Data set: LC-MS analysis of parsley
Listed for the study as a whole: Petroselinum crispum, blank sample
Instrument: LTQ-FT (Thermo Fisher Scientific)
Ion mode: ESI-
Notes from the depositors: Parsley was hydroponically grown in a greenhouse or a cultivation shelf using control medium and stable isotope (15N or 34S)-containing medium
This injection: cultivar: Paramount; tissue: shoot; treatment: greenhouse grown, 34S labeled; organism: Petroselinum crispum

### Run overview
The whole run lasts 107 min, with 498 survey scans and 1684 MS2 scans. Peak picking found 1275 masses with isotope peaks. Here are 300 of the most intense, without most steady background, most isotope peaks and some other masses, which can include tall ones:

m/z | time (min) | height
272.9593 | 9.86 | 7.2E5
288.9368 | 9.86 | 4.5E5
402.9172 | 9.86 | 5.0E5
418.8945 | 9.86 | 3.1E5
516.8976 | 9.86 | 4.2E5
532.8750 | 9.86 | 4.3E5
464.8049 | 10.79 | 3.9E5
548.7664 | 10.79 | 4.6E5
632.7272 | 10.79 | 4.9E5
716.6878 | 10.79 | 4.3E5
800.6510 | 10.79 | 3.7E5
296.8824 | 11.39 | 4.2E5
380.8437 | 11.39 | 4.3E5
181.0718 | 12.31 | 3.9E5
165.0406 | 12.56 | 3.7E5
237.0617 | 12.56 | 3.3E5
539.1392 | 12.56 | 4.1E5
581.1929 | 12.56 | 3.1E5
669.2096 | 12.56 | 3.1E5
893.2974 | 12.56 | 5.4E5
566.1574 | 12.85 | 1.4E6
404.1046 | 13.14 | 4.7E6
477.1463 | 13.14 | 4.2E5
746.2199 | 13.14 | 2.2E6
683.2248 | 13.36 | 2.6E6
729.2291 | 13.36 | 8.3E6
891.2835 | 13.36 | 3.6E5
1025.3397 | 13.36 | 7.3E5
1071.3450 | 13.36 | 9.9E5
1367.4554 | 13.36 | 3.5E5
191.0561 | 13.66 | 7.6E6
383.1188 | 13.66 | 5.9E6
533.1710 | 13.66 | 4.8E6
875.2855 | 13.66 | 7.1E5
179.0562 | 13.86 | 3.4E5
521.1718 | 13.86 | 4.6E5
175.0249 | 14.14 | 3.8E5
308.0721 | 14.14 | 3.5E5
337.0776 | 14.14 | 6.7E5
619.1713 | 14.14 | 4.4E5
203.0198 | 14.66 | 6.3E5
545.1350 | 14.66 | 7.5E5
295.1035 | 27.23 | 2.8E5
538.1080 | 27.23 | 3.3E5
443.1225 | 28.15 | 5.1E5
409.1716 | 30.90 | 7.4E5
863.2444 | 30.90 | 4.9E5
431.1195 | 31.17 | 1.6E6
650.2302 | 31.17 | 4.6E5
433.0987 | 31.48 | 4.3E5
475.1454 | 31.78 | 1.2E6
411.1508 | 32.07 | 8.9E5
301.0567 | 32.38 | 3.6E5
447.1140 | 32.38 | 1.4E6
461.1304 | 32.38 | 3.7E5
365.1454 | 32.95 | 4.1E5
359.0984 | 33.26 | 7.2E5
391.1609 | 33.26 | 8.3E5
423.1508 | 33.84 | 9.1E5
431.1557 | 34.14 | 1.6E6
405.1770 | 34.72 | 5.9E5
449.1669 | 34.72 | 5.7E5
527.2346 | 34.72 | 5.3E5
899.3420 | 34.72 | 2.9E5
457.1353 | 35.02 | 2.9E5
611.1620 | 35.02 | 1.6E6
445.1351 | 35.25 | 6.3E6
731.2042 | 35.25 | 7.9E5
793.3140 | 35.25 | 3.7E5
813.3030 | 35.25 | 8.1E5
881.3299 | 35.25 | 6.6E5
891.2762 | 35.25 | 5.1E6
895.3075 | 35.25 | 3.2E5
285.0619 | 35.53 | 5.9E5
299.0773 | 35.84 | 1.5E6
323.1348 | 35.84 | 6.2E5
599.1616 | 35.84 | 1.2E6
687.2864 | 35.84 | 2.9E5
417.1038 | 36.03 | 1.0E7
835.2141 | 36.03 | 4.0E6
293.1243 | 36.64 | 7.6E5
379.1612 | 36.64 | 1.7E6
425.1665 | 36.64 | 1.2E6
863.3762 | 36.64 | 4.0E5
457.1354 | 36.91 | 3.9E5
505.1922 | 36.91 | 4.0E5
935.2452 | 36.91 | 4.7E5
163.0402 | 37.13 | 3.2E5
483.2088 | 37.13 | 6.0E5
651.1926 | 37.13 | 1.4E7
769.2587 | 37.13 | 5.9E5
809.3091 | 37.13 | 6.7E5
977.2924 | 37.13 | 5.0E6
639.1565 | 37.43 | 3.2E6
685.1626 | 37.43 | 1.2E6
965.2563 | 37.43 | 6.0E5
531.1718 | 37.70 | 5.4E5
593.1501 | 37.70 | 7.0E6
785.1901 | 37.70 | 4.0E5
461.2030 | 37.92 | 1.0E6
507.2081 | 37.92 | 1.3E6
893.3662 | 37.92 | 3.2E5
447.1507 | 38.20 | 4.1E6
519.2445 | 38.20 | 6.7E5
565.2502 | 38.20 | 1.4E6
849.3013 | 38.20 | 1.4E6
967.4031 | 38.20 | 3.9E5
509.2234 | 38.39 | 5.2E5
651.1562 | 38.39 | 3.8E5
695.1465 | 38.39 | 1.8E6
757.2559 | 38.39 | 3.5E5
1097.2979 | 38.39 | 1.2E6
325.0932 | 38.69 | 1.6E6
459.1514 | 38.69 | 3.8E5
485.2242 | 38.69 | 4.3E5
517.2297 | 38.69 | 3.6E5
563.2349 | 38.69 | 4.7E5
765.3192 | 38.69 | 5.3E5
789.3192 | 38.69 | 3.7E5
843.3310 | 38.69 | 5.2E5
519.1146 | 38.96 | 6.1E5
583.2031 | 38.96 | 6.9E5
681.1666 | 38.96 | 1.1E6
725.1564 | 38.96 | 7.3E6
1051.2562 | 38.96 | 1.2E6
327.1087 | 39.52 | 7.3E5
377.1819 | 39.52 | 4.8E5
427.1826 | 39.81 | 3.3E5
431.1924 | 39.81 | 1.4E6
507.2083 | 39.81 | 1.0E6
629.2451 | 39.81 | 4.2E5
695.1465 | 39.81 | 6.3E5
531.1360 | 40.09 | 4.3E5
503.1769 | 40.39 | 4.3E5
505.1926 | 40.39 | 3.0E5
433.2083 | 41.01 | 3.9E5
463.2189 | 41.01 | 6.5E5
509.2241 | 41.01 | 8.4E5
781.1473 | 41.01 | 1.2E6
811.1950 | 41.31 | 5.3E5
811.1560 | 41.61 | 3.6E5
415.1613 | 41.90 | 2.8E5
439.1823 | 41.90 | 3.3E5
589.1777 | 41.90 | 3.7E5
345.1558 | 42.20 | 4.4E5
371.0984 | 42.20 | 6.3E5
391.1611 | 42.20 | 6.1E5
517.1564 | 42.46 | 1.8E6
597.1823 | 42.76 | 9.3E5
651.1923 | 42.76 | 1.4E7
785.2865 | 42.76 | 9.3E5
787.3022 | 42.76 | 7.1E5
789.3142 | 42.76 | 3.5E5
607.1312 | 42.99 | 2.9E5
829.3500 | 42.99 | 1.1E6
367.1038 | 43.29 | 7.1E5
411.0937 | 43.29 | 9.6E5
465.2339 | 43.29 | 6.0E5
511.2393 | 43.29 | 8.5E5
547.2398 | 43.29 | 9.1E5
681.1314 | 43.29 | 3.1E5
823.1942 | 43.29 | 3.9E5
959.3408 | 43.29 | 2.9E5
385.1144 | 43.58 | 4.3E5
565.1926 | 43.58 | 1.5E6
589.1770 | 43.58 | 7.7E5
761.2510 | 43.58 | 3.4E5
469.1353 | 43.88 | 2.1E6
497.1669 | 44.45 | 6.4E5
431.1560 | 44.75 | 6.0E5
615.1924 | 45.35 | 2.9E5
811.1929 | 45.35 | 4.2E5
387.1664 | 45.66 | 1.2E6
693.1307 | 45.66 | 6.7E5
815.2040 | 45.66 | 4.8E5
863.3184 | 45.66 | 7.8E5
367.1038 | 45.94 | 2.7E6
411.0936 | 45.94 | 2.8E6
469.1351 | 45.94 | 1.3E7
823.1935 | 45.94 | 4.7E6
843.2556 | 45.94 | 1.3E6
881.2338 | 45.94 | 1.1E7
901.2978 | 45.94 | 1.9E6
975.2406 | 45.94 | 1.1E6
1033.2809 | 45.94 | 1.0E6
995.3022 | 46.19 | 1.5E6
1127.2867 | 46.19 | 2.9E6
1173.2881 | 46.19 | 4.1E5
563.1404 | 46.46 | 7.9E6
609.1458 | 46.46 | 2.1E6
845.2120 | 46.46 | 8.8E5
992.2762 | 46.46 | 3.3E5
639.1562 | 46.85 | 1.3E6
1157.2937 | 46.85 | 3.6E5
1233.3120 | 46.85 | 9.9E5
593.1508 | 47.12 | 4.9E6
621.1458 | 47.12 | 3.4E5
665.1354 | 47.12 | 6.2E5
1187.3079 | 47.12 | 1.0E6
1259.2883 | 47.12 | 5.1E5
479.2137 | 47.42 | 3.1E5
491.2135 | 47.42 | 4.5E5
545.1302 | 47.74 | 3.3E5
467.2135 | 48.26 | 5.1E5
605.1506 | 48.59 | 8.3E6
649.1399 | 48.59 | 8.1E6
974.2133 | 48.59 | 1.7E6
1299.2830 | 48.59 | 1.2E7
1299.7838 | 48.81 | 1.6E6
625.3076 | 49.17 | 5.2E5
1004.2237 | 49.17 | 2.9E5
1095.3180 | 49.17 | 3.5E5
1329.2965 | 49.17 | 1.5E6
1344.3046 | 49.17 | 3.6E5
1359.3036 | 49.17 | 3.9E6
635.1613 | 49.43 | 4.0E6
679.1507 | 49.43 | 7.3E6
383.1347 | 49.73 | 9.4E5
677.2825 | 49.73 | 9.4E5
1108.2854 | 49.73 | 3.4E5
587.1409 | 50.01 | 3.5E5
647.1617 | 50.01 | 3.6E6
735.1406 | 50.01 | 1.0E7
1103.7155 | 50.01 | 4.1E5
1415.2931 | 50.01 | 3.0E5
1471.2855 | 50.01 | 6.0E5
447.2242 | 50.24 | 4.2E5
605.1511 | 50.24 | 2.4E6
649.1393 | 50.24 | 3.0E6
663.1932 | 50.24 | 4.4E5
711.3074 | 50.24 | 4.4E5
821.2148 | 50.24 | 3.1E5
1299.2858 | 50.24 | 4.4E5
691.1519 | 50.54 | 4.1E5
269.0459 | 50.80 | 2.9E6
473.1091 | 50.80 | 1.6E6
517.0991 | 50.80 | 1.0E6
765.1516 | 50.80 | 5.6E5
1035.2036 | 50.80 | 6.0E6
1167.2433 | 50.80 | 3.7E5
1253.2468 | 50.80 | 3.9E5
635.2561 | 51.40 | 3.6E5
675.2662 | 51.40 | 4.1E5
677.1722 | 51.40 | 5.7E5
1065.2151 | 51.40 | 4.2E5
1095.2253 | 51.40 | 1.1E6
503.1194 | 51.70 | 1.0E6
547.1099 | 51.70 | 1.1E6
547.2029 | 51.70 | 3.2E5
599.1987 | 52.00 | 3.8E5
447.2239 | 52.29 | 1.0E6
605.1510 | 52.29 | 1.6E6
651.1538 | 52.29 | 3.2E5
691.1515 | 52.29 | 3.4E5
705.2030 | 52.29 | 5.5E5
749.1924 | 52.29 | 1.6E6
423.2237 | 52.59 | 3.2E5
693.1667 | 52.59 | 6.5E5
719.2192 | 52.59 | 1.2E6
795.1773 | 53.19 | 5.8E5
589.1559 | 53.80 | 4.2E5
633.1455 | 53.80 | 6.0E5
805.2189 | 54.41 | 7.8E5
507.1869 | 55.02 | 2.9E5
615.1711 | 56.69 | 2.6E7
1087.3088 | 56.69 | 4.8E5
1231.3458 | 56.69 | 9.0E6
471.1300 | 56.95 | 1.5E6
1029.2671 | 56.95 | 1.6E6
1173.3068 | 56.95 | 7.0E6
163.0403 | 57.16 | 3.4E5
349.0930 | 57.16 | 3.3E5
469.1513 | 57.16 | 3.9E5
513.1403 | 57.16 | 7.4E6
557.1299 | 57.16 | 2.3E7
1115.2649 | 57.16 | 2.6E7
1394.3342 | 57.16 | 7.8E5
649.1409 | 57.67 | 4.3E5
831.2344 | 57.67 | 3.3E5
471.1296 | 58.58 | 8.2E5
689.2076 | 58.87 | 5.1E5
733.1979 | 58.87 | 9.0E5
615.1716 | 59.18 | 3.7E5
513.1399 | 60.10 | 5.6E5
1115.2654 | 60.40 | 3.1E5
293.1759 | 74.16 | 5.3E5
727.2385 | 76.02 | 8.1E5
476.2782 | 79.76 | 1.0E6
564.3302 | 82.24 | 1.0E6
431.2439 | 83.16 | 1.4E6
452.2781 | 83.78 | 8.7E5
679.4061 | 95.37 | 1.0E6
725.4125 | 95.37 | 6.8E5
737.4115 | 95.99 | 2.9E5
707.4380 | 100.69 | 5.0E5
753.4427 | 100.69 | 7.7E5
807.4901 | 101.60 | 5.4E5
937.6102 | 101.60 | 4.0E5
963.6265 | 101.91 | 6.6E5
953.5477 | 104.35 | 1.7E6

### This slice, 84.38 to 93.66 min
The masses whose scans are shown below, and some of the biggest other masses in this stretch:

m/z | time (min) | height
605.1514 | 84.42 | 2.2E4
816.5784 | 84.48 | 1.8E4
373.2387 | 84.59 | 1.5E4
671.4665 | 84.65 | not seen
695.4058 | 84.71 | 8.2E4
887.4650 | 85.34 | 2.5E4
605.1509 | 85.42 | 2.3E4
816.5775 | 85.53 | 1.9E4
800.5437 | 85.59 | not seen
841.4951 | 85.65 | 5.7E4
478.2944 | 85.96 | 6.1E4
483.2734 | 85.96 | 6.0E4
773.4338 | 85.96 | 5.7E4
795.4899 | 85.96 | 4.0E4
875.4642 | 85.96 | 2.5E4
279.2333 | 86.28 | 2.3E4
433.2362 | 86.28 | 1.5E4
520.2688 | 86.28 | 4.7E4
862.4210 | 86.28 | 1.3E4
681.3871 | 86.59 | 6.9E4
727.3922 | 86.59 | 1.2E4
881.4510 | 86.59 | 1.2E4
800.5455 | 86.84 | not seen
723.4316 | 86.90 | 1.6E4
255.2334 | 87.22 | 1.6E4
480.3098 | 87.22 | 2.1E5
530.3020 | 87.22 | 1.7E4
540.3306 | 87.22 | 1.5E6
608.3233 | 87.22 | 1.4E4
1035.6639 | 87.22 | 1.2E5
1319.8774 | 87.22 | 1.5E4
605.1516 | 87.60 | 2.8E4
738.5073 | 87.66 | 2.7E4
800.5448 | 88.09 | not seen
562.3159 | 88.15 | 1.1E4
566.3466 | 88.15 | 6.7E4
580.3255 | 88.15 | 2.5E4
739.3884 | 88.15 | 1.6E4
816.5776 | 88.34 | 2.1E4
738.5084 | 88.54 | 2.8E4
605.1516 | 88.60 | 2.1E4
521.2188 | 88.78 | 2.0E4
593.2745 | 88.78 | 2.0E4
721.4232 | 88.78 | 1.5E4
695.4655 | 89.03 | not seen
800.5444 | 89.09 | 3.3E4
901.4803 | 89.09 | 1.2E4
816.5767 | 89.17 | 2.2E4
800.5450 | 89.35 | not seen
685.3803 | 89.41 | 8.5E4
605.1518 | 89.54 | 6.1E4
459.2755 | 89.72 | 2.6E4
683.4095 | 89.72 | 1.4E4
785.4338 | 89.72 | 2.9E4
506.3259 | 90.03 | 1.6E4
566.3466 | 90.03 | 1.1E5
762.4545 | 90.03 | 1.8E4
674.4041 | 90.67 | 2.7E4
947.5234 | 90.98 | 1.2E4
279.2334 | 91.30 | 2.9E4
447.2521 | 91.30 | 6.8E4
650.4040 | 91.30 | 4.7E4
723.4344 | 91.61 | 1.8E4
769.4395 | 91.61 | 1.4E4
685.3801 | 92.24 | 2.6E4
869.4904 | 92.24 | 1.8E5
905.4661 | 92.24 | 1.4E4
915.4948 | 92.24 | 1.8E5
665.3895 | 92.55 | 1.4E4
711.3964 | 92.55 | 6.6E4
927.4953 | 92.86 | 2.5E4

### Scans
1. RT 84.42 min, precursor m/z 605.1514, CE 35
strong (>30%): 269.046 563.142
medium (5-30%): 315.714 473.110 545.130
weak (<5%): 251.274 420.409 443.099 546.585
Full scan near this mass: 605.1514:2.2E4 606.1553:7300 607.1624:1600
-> The ion is C28H29O15-. (p = 1.00).
Fragment ions:
  269.046 C15H9O5-
  473.110 C23H21O11-
  545.130 C26H25O13-
  563.142 C26H27O14-

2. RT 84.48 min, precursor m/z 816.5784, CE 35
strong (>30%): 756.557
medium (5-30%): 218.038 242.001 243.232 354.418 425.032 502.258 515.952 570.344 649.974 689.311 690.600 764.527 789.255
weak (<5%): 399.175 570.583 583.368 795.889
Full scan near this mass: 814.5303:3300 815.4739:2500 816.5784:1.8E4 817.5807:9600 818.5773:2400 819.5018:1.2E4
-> Tentative composition C44H83NO10P-. (p = 0.89). Class: Glycerophospholipids. This scan alone may not settle the call.
Fragment ions:
  243.232 C15H31O2-
  502.258 C24H41NO8P-
  570.583 C36H76NO3-
  756.557 C42H79NO8P-

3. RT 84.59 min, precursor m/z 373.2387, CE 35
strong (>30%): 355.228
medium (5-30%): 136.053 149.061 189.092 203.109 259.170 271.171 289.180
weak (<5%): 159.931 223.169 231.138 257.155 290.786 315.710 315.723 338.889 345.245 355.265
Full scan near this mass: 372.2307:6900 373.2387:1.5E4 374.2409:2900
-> The ion is C23H33O4-. (p = 0.99).
Ranked candidates for C23H34O4 [M-H]-:
  Calcitroate, C=C1C(=CC=C2CCCC3(C)C2CCC3C(C)CC(=O)O)CC(O)CC1O (0.10)
  something else (0.90)
Fragment ions:
  136.053 C8H8O2-•
  149.061 C9H9O2-
  189.092 C12H13O2-
  203.109 C13H15O2-
  231.138 C15H19O2-
  257.155 C17H21O2-
  259.170 C17H23O2-
  271.171 C18H23O2-
  289.180 C18H25O3-
  345.245 C22H33O3-
  355.228 C23H31O3-

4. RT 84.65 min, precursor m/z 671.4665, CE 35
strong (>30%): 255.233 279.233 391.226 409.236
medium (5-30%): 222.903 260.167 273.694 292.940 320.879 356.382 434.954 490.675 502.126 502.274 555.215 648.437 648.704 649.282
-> The ion is C37H68O8P-. (p = 0.99). Class: Glycerophospholipids.
Fragment ions:
  255.233 C16H31O2-
  279.233 C18H31O2-
  391.226 C19H36O6P-
  409.236 C19H38O7P-

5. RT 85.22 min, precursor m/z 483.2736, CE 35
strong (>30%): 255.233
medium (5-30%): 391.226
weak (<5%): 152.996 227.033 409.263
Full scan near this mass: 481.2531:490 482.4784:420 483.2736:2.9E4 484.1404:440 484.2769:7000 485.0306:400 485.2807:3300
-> C22H44O9P-; most likely C22H45O9P as [M-H]-. No structure assigned. (p = 0.97).
Fragment ions:
  227.033 C6H12O7P-
  255.233 C16H31O2-
  391.226 C19H36O6P-

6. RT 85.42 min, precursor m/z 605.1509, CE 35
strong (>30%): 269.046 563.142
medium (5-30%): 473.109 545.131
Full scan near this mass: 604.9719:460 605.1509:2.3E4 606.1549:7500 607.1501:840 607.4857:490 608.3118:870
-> The ion is C28H29O15-. (p = 1.00).
Fragment ions:
  269.046 C15H9O5-
  473.109 C23H21O11-
  545.131 C26H25O13-
  563.142 C26H27O14-

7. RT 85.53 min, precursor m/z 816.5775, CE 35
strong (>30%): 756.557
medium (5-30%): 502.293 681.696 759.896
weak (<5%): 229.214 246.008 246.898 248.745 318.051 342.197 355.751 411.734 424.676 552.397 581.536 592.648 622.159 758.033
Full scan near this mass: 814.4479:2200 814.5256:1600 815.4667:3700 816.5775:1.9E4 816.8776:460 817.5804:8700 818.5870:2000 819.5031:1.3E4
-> Tentative composition C44H83NO10P-.
Fragment ions:
  502.293 C25H45NO7P-
  756.557 C42H79NO8P-

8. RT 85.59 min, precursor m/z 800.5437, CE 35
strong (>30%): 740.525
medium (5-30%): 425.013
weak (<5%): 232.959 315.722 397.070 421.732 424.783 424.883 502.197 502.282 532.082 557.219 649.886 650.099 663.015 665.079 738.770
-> Probably PE 36:3, C41H76NO8P, as [M+CH3COO]-. (p = 0.74).
Fragment ions:
  740.525 C41H75NO8P-

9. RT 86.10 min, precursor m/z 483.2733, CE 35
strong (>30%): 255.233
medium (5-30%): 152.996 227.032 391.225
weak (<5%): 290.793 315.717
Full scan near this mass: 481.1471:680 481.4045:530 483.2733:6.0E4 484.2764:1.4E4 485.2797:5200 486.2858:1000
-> [M-H]- of LPG 16:0, C22H45O9P (rule-based lipid annotation). Branching and the place of the chain on the backbone are not determined.
Fragment ions:
  152.996 C3H6O5P-
  227.032 C6H12O7P-
  255.233 C16H31O2-
  391.225 C19H36O6P-

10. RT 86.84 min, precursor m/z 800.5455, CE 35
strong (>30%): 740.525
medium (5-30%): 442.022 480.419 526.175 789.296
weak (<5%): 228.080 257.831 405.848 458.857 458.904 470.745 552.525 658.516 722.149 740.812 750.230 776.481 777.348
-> Probably PE 36:3, C41H76NO8P, as [M+CH3COO]-. (p = 0.74).
Fragment ions:
  740.525 C41H75NO8P-

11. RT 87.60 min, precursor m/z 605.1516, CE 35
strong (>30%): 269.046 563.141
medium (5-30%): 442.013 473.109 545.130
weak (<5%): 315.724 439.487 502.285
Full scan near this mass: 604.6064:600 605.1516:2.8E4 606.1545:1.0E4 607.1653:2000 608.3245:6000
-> The ion is C28H29O15-. (p = 1.00).
Fragment ions:
  269.046 C15H9O5-
  473.109 C23H21O11-
  545.130 C26H25O13-
  563.141 C26H27O14-

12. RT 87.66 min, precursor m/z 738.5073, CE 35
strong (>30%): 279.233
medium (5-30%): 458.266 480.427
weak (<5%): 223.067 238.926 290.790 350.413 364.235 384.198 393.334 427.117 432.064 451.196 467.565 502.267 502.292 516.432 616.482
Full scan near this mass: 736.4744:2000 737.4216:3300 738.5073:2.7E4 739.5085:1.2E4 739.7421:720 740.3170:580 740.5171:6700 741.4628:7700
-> C41H73NO8P-; most likely C41H74NO8P as [M-H]-. No structure assigned. (p = 0.83). Class: Glycerophospholipids.
Fragment ions:
  279.233 C18H31O2-
  458.266 C23H41NO6P-

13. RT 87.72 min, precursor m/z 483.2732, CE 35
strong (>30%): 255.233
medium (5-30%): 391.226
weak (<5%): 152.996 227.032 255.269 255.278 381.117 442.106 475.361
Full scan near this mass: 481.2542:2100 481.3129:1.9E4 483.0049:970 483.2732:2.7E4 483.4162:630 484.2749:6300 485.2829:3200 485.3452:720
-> lysophosphatidylglycerol; LPG 16:0; C22H45O9P; [M-H]-.
Fragment ions:
  152.996 C3H6O5P-
  227.032 C6H12O7P-
  255.233 C16H31O2-
  391.226 C19H36O6P-

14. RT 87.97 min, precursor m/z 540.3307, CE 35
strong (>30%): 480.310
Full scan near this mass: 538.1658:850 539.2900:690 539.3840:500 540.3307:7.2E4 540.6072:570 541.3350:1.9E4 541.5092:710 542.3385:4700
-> The ion is C25H51NO9P-. (p = 0.98).
Fragment ions:
  480.310 C23H47NO7P-

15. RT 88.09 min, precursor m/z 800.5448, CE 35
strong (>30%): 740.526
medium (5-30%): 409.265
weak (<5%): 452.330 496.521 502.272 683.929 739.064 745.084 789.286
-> Probably PE 36:3, C41H76NO8P, as [M+CH3COO]-. (p = 0.74).
Fragment ions:
  740.526 C41H75NO8P-

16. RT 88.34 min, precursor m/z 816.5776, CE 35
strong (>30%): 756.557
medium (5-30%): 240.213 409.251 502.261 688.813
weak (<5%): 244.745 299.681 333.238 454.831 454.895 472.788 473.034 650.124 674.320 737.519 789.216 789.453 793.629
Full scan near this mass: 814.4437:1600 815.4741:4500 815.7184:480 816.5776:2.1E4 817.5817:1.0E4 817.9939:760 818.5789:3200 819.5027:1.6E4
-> Tentative composition C44H83NO10P-. (p = 0.81). Class: Glycerophospholipids.
Fragment ions:
  409.251 C23H38O4P-
  756.557 C42H79NO8P-

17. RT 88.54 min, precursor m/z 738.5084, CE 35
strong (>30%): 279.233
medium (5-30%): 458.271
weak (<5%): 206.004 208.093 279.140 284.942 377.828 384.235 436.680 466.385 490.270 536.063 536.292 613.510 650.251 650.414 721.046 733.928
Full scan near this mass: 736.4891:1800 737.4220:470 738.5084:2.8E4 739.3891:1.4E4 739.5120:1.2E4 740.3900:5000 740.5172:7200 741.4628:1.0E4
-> C41H73NO8P-; most likely C41H74NO8P as [M-H]-. No structure assigned. (p = 0.81). Class: Glycerophospholipids.
Fragment ions:
  279.233 C18H31O2-

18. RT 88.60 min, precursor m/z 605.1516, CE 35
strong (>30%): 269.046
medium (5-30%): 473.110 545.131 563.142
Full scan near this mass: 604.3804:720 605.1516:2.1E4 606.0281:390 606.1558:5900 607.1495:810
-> C28H29O15-; most likely C28H30O15 as [M-H]-. No structure assigned. (p = 0.99).
Ranked candidates for C28H30O15 [M-H]-:
  6''-Acetylapiin, CC(=O)OCC1OC(Oc2cc(O)c3c(=O)cc(-c4ccc(O)cc4)oc3c2)C(OC2OCC(O)(CO)C2O)C(O)C1O (0.15)
  something else (0.85)
Fragment ions:
  269.046 C15H9O5-
  473.110 C23H21O11-
  545.131 C26H25O13-
  563.142 C26H27O14-

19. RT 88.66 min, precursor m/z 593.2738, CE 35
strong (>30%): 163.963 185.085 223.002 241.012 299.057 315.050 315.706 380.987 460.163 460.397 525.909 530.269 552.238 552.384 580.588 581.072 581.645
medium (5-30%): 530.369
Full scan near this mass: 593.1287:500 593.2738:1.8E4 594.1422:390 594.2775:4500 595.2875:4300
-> Tentative composition C27H46O12P-.

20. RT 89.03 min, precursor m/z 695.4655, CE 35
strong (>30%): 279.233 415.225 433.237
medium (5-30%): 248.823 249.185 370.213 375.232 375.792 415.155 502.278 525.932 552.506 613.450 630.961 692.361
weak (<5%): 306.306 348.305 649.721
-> The ion is C39H68O8P-. (p = 0.98). Class: Glycerophospholipids.
Fragment ions:
  249.185 C16H25O2-
  279.233 C18H31O2-
  415.225 C21H36O6P-
  433.237 C21H38O7P-

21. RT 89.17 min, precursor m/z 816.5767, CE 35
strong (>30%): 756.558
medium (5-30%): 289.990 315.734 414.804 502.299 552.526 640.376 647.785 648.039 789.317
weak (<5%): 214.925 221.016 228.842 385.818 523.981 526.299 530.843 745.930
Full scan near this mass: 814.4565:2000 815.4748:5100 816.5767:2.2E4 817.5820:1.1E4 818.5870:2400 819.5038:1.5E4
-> The ion is C44H83NO10P-. (p = 0.94).
Fragment ions:
  756.558 C42H79NO8P-

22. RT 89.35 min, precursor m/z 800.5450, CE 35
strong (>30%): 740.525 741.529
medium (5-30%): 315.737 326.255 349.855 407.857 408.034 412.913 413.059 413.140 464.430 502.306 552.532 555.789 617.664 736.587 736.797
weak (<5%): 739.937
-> Probably PE 36:3, C41H76NO8P, as [M+CH3COO]-. (p = 0.74).
Fragment ions:
  502.306 C26H47O7P-•
  740.525 C41H75NO8P-
  741.529 C41H76NO8P-•

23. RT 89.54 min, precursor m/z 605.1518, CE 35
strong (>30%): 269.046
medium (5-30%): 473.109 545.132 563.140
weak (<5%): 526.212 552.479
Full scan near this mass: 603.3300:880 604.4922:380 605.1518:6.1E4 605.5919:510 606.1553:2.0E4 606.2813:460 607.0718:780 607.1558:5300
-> C28H29O15-; most likely C28H30O15 as [M-H]-. No structure assigned. (p = 0.99).
Ranked candidates for C28H30O15 [M-H]-:
  6''-Acetylapiin, CC(=O)OCC1OC(Oc2cc(O)c3c(=O)cc(-c4ccc(O)cc4)oc3c2)C(OC2OCC(O)(CO)C2O)C(O)C1O (0.15)
  something else (0.85)
Fragment ions:
  269.046 C15H9O5-
  473.109 C23H21O11-
  545.132 C26H25O13-
  563.140 C26H27O14-

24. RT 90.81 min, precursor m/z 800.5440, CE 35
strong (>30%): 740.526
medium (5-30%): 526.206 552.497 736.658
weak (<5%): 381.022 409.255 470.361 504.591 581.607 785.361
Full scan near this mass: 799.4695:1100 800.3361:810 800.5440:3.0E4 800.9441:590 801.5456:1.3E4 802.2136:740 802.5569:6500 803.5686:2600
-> Probably PE 36:3, C41H76NO8P, as [M+CH3COO]-. (p = 0.74).
Fragment ions:
  552.497 C34H66NO4-
  740.526 C41H75NO8P-

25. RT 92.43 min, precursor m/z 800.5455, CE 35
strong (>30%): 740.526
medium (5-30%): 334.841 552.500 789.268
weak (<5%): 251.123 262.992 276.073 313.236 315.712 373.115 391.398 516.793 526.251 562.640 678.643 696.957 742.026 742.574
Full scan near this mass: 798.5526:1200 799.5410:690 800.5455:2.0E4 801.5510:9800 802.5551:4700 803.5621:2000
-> Probably PE 36:3, C41H76NO8P, as [M+CH3COO]-. (p = 0.74).
Fragment ions:
  552.500 C34H66NO4-
  740.526 C41H75NO8P-

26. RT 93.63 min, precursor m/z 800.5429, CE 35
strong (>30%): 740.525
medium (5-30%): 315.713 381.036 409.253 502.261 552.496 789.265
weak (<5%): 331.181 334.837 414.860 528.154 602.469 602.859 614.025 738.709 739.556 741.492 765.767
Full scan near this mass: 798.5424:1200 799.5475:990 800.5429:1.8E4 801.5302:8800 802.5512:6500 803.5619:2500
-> Probably PE 36:3, C41H76NO8P, as [M+CH3COO]-. (p = 0.74).
Fragment ions:
  740.525 C41H75NO8P-

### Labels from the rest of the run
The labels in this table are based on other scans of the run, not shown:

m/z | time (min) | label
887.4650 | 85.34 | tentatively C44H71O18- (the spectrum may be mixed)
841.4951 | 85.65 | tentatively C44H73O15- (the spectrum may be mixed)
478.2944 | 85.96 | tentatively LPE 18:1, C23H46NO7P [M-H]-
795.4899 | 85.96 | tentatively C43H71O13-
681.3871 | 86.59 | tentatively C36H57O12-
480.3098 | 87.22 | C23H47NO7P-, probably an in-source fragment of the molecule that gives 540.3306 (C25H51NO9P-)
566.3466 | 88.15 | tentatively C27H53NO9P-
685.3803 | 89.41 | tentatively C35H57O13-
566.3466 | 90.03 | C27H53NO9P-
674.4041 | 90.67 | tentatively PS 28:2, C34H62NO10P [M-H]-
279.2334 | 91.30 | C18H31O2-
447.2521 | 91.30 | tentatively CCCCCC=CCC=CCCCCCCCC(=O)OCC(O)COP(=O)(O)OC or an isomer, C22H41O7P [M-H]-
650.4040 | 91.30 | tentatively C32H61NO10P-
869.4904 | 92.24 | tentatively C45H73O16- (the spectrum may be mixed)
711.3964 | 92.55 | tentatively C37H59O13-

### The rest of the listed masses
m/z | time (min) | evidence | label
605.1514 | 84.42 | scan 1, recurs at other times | C28H29O15- (perhaps background, or a peak's tail)
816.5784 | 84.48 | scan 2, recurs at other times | tentatively C44H83NO10P- (perhaps background, or a peak's tail)
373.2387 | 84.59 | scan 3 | C23H33O4-
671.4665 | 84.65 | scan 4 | C37H68O8P- (not in the survey scan, so doubtful)
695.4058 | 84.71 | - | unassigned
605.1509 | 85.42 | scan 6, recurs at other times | C28H29O15- (perhaps background, or a peak's tail)
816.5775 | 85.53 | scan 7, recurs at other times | tentatively C44H83NO10P- (perhaps background, or a peak's tail)
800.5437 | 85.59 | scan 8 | likely PE 36:3, C41H76NO8P [M+CH3COO]- (not in the survey scan, so doubtful)
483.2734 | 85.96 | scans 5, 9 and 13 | LPG 16:0, C22H45O9P [M-H]-
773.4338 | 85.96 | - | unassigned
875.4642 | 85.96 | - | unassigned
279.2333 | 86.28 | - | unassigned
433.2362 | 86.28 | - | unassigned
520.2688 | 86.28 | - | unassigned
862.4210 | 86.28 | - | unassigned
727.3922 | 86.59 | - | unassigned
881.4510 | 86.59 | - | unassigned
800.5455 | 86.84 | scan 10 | likely PE 36:3, C41H76NO8P [M+CH3COO]- (not in the survey scan, so doubtful)
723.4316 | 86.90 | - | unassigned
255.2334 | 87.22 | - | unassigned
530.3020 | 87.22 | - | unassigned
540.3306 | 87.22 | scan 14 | C25H51NO9P-
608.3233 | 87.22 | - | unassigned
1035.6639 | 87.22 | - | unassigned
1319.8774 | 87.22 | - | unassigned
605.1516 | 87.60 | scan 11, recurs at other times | C28H29O15- (perhaps background, or a peak's tail)
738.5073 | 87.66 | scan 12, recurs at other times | probably C41H74NO8P [M-H]- (perhaps background, or a peak's tail)
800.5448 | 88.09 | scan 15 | likely PE 36:3, C41H76NO8P [M+CH3COO]- (not in the survey scan, so doubtful)
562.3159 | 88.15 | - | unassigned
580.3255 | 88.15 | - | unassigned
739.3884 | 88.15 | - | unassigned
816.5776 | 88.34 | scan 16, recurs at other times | tentatively C44H83NO10P- (perhaps background, or a peak's tail)
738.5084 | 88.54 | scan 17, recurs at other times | probably C41H74NO8P [M-H]- (perhaps background, or a peak's tail)
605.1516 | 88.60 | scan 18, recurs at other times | probably C28H30O15 [M-H]- (perhaps background, or a peak's tail)
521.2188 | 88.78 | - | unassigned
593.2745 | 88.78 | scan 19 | tentatively C27H46O12P-
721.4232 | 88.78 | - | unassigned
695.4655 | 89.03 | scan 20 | C39H68O8P- (not in the survey scan, so doubtful)
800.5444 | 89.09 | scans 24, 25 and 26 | likely PE 36:3, C41H76NO8P [M+CH3COO]-
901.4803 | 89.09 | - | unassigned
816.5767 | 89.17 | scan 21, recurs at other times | C44H83NO10P- (perhaps background, or a peak's tail)
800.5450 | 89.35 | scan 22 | likely PE 36:3, C41H76NO8P [M+CH3COO]- (not in the survey scan, so doubtful)
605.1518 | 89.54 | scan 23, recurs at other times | probably C28H30O15 [M-H]- (perhaps background, or a peak's tail)
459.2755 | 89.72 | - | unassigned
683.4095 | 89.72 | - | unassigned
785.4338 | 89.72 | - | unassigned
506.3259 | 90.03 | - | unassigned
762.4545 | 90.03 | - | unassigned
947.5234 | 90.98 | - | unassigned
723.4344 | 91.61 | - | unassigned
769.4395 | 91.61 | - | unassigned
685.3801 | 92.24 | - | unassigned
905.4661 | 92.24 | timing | probably [M+Cl]- of the molecule that gives 869.4904 (tentatively C45H74O16)
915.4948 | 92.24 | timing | probably [M+HCOO]- of the molecule that gives 869.4904 (tentatively C45H74O16)
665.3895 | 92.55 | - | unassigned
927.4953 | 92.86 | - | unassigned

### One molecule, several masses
- At 92.24 min, 3 masses probably come from one molecule, C45H74O16: 869.4904 [M-H]-, 915.4948 [M+HCOO]- and 905.4661 [M+Cl]-.